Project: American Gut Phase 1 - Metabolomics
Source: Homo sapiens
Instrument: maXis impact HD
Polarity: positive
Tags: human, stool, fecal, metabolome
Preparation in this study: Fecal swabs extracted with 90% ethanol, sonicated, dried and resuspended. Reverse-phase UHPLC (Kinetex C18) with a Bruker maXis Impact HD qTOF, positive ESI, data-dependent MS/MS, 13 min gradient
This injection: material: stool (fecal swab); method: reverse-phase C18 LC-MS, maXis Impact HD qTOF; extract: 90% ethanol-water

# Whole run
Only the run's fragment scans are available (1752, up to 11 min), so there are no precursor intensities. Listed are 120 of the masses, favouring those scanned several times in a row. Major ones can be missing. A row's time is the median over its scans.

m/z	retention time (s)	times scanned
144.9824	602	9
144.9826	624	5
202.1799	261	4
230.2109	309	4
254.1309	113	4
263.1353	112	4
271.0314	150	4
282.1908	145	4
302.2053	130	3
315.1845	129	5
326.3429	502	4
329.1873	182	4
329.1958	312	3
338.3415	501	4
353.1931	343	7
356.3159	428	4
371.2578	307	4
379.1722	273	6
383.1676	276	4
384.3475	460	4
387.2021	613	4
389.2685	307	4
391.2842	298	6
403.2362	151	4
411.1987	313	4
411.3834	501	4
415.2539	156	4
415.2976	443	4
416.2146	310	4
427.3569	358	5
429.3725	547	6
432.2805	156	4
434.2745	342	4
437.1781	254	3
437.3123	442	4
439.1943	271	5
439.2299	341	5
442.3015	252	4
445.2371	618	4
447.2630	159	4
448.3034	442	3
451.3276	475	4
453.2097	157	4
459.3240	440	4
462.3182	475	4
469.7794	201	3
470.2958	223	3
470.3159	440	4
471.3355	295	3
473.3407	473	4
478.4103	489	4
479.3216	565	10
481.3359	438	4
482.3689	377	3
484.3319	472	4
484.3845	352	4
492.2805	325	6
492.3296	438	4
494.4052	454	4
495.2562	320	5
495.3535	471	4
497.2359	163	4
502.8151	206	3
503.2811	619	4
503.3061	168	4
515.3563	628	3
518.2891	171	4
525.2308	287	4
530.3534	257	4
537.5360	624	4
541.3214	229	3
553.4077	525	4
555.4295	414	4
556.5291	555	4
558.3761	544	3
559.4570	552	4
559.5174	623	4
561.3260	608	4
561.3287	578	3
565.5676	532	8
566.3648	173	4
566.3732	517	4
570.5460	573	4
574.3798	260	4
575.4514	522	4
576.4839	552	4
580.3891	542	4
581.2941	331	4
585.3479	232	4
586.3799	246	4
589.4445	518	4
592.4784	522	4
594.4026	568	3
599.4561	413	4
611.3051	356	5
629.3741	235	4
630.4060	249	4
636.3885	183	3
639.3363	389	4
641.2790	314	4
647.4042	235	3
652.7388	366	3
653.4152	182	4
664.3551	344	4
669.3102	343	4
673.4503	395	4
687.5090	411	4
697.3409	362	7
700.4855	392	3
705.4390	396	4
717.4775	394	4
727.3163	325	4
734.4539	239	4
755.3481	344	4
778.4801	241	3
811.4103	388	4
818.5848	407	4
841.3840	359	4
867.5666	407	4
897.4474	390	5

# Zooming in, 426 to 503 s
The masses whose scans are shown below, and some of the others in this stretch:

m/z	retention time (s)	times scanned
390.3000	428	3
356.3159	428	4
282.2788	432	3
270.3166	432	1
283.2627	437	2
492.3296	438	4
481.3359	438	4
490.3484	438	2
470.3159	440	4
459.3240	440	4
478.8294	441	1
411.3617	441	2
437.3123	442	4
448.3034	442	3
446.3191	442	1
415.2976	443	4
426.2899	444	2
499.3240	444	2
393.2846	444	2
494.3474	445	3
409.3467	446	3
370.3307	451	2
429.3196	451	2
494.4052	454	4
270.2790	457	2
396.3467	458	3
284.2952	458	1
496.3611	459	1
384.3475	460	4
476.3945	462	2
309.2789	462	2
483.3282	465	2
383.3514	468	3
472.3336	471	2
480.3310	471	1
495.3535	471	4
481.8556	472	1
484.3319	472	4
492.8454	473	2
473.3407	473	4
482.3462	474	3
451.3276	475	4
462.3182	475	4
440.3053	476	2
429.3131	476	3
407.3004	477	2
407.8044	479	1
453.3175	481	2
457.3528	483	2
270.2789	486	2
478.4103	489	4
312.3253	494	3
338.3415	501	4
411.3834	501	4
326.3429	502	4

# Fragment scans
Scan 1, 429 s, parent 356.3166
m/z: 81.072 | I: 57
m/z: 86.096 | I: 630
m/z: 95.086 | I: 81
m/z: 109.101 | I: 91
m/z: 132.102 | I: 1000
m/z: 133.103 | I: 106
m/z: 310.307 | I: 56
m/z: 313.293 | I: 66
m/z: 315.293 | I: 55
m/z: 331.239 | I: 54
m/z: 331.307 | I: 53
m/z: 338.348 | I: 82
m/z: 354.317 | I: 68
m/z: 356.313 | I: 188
C21H42NO3+; most likely C21H41NO3 as [M+H]+. No structure assigned. This scan alone may not settle the call. (p = 0.78).
Chance of each structure for C21H41NO3 [M+H]+: 3-methyl-2-(pentadecanoylamino)pentanoic acid, CCCCCCCCCCCCCCC(=O)NC(C(=O)O)C(C)CC 8%; none of these 92%

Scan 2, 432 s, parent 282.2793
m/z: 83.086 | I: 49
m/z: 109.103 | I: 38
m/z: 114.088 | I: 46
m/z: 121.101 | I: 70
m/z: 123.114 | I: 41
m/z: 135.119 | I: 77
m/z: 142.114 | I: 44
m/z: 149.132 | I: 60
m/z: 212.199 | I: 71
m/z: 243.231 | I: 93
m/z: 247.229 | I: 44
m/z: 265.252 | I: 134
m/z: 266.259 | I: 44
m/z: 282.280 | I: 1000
Neutral losses: NH3 to 265.252. Peaks explained: 265.252 C18H33O+, 212.199 C13H26NO+, 149.132 C11H17+, 121.101 C9H13+. Tentatively the lipid FA 18:1 amide (C18H35NO, [M+H]+).

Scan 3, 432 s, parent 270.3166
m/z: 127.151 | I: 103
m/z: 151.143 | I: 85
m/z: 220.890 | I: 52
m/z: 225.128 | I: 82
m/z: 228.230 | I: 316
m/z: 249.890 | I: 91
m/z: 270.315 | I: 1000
The ion is C18H40N+. This scan alone may not settle the call.

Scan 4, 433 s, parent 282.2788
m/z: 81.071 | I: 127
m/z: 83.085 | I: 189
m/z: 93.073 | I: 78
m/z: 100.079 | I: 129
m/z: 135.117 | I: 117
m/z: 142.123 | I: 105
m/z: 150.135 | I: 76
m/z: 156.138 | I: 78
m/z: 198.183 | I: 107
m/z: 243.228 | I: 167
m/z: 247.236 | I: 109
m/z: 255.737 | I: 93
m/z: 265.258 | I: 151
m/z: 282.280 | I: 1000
Peaks explained: 135.117 C10H15+, 83.085 C6H11+, 81.071 C6H9+. C18H36NO+; most likely C18H35NO as [M+H]+. No structure assigned.

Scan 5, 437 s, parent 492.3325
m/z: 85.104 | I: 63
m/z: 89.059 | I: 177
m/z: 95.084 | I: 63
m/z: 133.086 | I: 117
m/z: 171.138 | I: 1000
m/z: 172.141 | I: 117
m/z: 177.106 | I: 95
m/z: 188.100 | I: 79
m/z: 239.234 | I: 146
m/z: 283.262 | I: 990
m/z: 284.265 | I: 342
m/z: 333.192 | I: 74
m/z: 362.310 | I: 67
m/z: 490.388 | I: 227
Best ion formula, uncertain: C28H46NO6+. This scan alone may not settle the call. (p = 0.71)

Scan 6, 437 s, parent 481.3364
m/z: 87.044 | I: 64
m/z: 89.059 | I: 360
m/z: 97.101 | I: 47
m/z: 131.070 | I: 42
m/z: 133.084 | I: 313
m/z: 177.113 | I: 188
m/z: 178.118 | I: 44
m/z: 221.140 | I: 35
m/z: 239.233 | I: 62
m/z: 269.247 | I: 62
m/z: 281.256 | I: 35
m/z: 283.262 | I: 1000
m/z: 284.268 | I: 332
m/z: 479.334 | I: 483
Low-mass fragments fit 89.059 C4H9O2+, 87.044 C4H7O2+. Possible markers: 89.059 (polyethylene glycol unit). No confident formula. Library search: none.

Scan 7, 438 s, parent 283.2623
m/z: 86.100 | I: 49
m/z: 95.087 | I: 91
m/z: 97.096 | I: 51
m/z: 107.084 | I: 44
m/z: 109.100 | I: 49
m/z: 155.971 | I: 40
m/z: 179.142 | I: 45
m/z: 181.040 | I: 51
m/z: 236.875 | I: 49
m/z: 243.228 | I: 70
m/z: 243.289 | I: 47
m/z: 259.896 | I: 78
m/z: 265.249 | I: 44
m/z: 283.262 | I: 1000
The ion is C18H35O2+. This scan alone may not settle the call.

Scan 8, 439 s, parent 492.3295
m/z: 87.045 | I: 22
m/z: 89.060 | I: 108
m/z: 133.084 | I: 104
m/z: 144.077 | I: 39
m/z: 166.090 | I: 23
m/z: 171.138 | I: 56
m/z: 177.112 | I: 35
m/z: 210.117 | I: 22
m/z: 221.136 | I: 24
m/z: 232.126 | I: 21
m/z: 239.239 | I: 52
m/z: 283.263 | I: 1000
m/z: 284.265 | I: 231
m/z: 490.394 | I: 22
Best ion formula, uncertain: C28H46NO6+. This scan alone may not settle the call. (p = 0.80)

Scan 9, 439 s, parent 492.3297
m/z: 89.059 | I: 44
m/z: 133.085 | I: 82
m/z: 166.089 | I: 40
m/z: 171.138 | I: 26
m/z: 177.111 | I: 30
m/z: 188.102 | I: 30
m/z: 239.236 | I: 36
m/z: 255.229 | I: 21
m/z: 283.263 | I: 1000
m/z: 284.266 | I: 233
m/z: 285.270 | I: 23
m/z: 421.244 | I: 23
Best ion formula, uncertain: C28H46NO6+. This scan alone may not settle the call. (p = 0.77)

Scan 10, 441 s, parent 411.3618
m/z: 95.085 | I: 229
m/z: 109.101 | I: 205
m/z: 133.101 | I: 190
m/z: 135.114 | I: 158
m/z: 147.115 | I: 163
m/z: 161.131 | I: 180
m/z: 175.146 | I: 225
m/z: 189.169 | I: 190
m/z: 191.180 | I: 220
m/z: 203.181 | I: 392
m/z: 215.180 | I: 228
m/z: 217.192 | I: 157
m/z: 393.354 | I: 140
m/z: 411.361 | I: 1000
The ion is C29H47O+. This scan alone may not settle the call.

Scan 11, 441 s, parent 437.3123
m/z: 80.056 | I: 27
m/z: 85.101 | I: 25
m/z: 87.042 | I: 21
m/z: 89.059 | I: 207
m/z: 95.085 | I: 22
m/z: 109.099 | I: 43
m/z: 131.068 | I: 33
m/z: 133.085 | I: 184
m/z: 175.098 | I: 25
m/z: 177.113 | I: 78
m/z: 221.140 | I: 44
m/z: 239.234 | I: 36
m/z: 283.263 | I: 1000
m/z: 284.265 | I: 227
Best ion formula, uncertain: C22H45O8+. This scan alone may not settle the call. (p = 0.69)

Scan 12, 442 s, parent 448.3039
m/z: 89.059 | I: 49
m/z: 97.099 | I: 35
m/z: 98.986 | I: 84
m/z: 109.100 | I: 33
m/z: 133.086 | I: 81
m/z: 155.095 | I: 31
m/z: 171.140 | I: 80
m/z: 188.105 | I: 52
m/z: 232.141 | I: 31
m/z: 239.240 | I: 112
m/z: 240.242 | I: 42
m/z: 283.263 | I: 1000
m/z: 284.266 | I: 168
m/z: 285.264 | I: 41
The ion is C26H42NO5+. This scan alone may not settle the call. (p = 0.91)

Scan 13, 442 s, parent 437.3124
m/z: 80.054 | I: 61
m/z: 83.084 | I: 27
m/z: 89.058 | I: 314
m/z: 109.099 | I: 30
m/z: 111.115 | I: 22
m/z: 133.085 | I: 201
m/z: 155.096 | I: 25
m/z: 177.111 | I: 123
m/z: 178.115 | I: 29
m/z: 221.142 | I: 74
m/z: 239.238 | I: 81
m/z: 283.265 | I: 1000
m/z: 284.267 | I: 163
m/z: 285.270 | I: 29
Best ion formula, uncertain: C22H45O8+. This scan alone may not settle the call.

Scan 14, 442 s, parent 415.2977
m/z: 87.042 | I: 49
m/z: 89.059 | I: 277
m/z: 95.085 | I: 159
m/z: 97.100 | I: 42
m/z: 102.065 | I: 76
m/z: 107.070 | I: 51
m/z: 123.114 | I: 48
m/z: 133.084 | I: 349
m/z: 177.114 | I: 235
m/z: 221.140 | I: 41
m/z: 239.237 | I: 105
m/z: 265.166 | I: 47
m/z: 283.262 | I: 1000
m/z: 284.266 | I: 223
Low-mass fragments fit 107.070 C4H11O3+, 102.065 C3H8N3O+, 95.085 C7H11+, 89.059 C4H9O2+. Possible markers: 89.059 (polyethylene glycol unit). No confident formula. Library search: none.

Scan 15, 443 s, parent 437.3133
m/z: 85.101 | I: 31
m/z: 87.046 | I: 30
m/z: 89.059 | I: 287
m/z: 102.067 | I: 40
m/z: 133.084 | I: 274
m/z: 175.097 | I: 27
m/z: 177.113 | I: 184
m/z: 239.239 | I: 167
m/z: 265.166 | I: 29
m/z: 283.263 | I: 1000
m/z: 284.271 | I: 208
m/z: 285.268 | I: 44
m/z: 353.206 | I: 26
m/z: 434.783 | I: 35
Best ion formula, uncertain: C28H41N2O2+. This scan alone may not settle the call. (p = 0.80)

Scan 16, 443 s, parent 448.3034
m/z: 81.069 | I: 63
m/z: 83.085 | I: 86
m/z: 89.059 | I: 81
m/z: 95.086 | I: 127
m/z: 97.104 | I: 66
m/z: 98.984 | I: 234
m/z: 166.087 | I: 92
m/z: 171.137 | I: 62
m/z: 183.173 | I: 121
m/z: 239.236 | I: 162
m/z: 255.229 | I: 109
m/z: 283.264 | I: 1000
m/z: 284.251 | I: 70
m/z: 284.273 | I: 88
The ion is C26H42NO5+. This scan alone may not settle the call. (p = 0.91)

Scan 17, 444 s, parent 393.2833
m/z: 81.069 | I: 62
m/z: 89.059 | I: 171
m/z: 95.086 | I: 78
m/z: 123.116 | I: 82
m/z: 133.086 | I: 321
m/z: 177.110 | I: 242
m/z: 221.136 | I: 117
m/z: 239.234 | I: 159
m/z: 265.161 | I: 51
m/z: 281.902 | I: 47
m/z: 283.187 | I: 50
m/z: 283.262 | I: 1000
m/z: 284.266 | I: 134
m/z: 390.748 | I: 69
Low-mass fragments fit 133.086 C6H13O3+, 123.116 C9H15+, 95.086 C7H11+, 89.059 C4H9O2+, 81.069 C6H9+. Possible markers: 133.086 (polyethylene glycol unit), 89.059 (polyethylene glycol unit). Candidate ion formulas, none certain: C20H41O7+, score 0.36. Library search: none.

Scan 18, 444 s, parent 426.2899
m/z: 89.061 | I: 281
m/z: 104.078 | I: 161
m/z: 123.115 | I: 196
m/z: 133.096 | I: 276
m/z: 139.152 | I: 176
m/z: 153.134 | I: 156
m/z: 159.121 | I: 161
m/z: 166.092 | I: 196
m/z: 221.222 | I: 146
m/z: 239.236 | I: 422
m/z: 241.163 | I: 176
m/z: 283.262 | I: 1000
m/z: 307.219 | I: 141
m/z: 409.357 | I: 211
No confident formula. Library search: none.

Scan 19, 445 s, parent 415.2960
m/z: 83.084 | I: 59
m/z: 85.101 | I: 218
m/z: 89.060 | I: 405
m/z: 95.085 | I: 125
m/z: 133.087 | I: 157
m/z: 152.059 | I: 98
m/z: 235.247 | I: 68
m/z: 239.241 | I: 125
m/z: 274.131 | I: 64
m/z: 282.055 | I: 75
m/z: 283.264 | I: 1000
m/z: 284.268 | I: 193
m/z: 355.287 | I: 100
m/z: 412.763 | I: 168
Low-mass fragments fit 95.085 C7H11+, 89.060 C4H9O2+, 85.101 C6H13+. Possible markers: 89.060 (polyethylene glycol unit). No confident formula. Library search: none.

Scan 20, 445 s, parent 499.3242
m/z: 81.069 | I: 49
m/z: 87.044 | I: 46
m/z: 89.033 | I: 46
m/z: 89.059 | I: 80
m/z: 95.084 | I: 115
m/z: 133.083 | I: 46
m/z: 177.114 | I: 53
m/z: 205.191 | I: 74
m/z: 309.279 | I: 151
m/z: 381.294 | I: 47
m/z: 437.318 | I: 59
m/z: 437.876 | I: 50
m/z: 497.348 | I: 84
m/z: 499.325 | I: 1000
Low-mass fragments fit 89.059 C4H9O2+, 87.044 C4H7O2+. Possible markers: 89.059 (polyethylene glycol unit). No confident formula. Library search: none.

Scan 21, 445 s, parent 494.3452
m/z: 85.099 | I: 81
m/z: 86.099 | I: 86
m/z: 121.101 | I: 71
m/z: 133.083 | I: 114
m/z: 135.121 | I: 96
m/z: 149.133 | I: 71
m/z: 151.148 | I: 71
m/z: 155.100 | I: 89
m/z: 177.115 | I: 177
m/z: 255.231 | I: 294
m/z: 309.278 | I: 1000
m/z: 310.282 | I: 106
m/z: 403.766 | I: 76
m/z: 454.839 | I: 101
Best ion formula, uncertain: C28H48NO6+. This scan alone may not settle the call. (p = 0.78)

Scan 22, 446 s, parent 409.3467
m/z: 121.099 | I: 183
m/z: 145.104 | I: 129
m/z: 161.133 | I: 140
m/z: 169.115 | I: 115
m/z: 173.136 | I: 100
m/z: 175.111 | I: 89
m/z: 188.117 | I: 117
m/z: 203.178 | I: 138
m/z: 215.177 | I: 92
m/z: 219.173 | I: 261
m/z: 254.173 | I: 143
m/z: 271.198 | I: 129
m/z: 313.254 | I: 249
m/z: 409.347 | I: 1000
Best ion formula, uncertain: C29H45O+. This scan alone may not settle the call.

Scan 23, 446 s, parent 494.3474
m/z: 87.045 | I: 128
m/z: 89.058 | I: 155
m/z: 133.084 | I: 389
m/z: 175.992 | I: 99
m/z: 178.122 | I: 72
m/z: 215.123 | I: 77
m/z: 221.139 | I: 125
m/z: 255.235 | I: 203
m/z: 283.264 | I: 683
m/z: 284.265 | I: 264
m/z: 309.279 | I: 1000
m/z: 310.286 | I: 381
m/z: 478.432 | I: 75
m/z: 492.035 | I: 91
Best ion formula, uncertain: C26H49NNaO6+. This scan alone may not settle the call. (p = 0.80)

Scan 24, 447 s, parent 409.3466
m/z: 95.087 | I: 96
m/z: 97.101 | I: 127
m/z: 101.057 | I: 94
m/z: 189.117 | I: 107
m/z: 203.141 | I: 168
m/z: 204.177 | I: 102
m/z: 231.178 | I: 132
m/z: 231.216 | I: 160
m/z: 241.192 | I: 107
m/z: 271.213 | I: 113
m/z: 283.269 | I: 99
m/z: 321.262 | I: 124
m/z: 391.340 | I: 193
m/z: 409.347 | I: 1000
Best ion formula, uncertain: C29H45O+. This scan alone may not settle the call.

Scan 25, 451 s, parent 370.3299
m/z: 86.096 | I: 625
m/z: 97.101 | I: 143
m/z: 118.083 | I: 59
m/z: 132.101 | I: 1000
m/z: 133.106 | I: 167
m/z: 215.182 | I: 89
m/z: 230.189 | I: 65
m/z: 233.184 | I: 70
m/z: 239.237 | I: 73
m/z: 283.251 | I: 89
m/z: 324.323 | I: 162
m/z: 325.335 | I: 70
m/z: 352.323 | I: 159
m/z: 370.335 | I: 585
Neutral losses: CH2O2 to 324.323. Candidate ion formulas, none certain: C22H44NO3+, score 0.60. If right, neutral C22H43NO3, [M+H]+. Assuming C22H44NO3+: assigned product ions: 132.101 C6H14NO2+, 86.096 C5H12N+. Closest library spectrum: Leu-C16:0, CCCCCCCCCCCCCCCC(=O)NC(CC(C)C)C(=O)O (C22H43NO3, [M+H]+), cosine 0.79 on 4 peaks; too weak to name it.

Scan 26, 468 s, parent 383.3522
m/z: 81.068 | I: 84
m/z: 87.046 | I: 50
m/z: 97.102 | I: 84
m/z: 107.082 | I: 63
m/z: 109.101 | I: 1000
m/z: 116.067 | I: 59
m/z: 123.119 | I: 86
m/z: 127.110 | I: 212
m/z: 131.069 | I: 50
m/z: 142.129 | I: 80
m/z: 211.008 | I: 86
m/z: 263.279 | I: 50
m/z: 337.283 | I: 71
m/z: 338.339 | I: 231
The ion is C24H47O3+. (p = 0.93)

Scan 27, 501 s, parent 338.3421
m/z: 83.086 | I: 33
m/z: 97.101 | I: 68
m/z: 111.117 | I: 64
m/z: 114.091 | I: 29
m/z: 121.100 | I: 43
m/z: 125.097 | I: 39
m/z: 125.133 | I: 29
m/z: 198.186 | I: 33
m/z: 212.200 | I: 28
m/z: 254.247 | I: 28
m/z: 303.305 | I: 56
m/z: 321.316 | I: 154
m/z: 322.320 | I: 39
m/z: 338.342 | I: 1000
Fragments: 321.316 C22H41O+, 97.101 C7H13+. C22H44NO+; most likely C22H43NO as [M+H]+. No structure assigned. (p = 0.95) Likely class: Fatty Acyls.

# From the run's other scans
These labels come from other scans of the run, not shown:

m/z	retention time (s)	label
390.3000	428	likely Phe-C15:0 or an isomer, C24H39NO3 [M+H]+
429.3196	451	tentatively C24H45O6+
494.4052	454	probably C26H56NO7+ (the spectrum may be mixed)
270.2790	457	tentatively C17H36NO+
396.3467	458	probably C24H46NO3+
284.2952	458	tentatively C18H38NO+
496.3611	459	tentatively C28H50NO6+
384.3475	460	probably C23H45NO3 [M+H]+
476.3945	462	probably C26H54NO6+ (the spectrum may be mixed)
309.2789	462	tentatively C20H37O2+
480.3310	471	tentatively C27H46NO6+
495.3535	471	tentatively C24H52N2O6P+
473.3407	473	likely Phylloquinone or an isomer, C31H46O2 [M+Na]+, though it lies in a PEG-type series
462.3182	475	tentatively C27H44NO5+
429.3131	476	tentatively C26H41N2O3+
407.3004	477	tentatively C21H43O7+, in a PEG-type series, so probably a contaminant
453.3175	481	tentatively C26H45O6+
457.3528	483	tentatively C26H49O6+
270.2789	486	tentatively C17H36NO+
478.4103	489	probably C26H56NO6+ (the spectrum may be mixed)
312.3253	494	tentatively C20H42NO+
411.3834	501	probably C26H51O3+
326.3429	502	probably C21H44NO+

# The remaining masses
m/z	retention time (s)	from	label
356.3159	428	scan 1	probably C21H41NO3 [M+H]+
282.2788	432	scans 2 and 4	tentatively FA 18:1 amide, C18H35NO [M+H]+, usually a lab contaminant
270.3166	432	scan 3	probably C18H40N+
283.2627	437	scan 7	probably C18H35O2+
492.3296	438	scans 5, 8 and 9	tentatively C28H46NO6+
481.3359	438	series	probably an ethoxylated polymer, one of a series 44.026 Da apart in neutral mass
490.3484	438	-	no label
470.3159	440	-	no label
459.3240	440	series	probably an ethoxylated polymer, one of a series 44.026 Da apart in neutral mass
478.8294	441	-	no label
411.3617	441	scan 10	probably C29H47O+
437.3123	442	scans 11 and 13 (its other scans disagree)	tentatively C22H45O8+, in a PEG-type series, so probably a contaminant
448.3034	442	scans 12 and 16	probably C26H42NO5+
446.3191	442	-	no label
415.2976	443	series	probably an ethoxylated polymer, one of a series 44.026 Da apart in neutral mass
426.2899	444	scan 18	no label
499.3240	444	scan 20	no label
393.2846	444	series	probably an ethoxylated polymer, one of a series 44.026 Da apart in neutral mass
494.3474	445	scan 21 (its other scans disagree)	tentatively C28H48NO6+
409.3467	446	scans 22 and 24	tentatively C29H45O+
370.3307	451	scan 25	no label
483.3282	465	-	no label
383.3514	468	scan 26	C24H47O3+
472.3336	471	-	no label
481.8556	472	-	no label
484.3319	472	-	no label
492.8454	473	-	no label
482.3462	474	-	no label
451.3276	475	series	probably an ethoxylated polymer, one of a series 44.026 Da apart in neutral mass
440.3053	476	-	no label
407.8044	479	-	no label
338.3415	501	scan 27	probably C22H43NO [M+H]+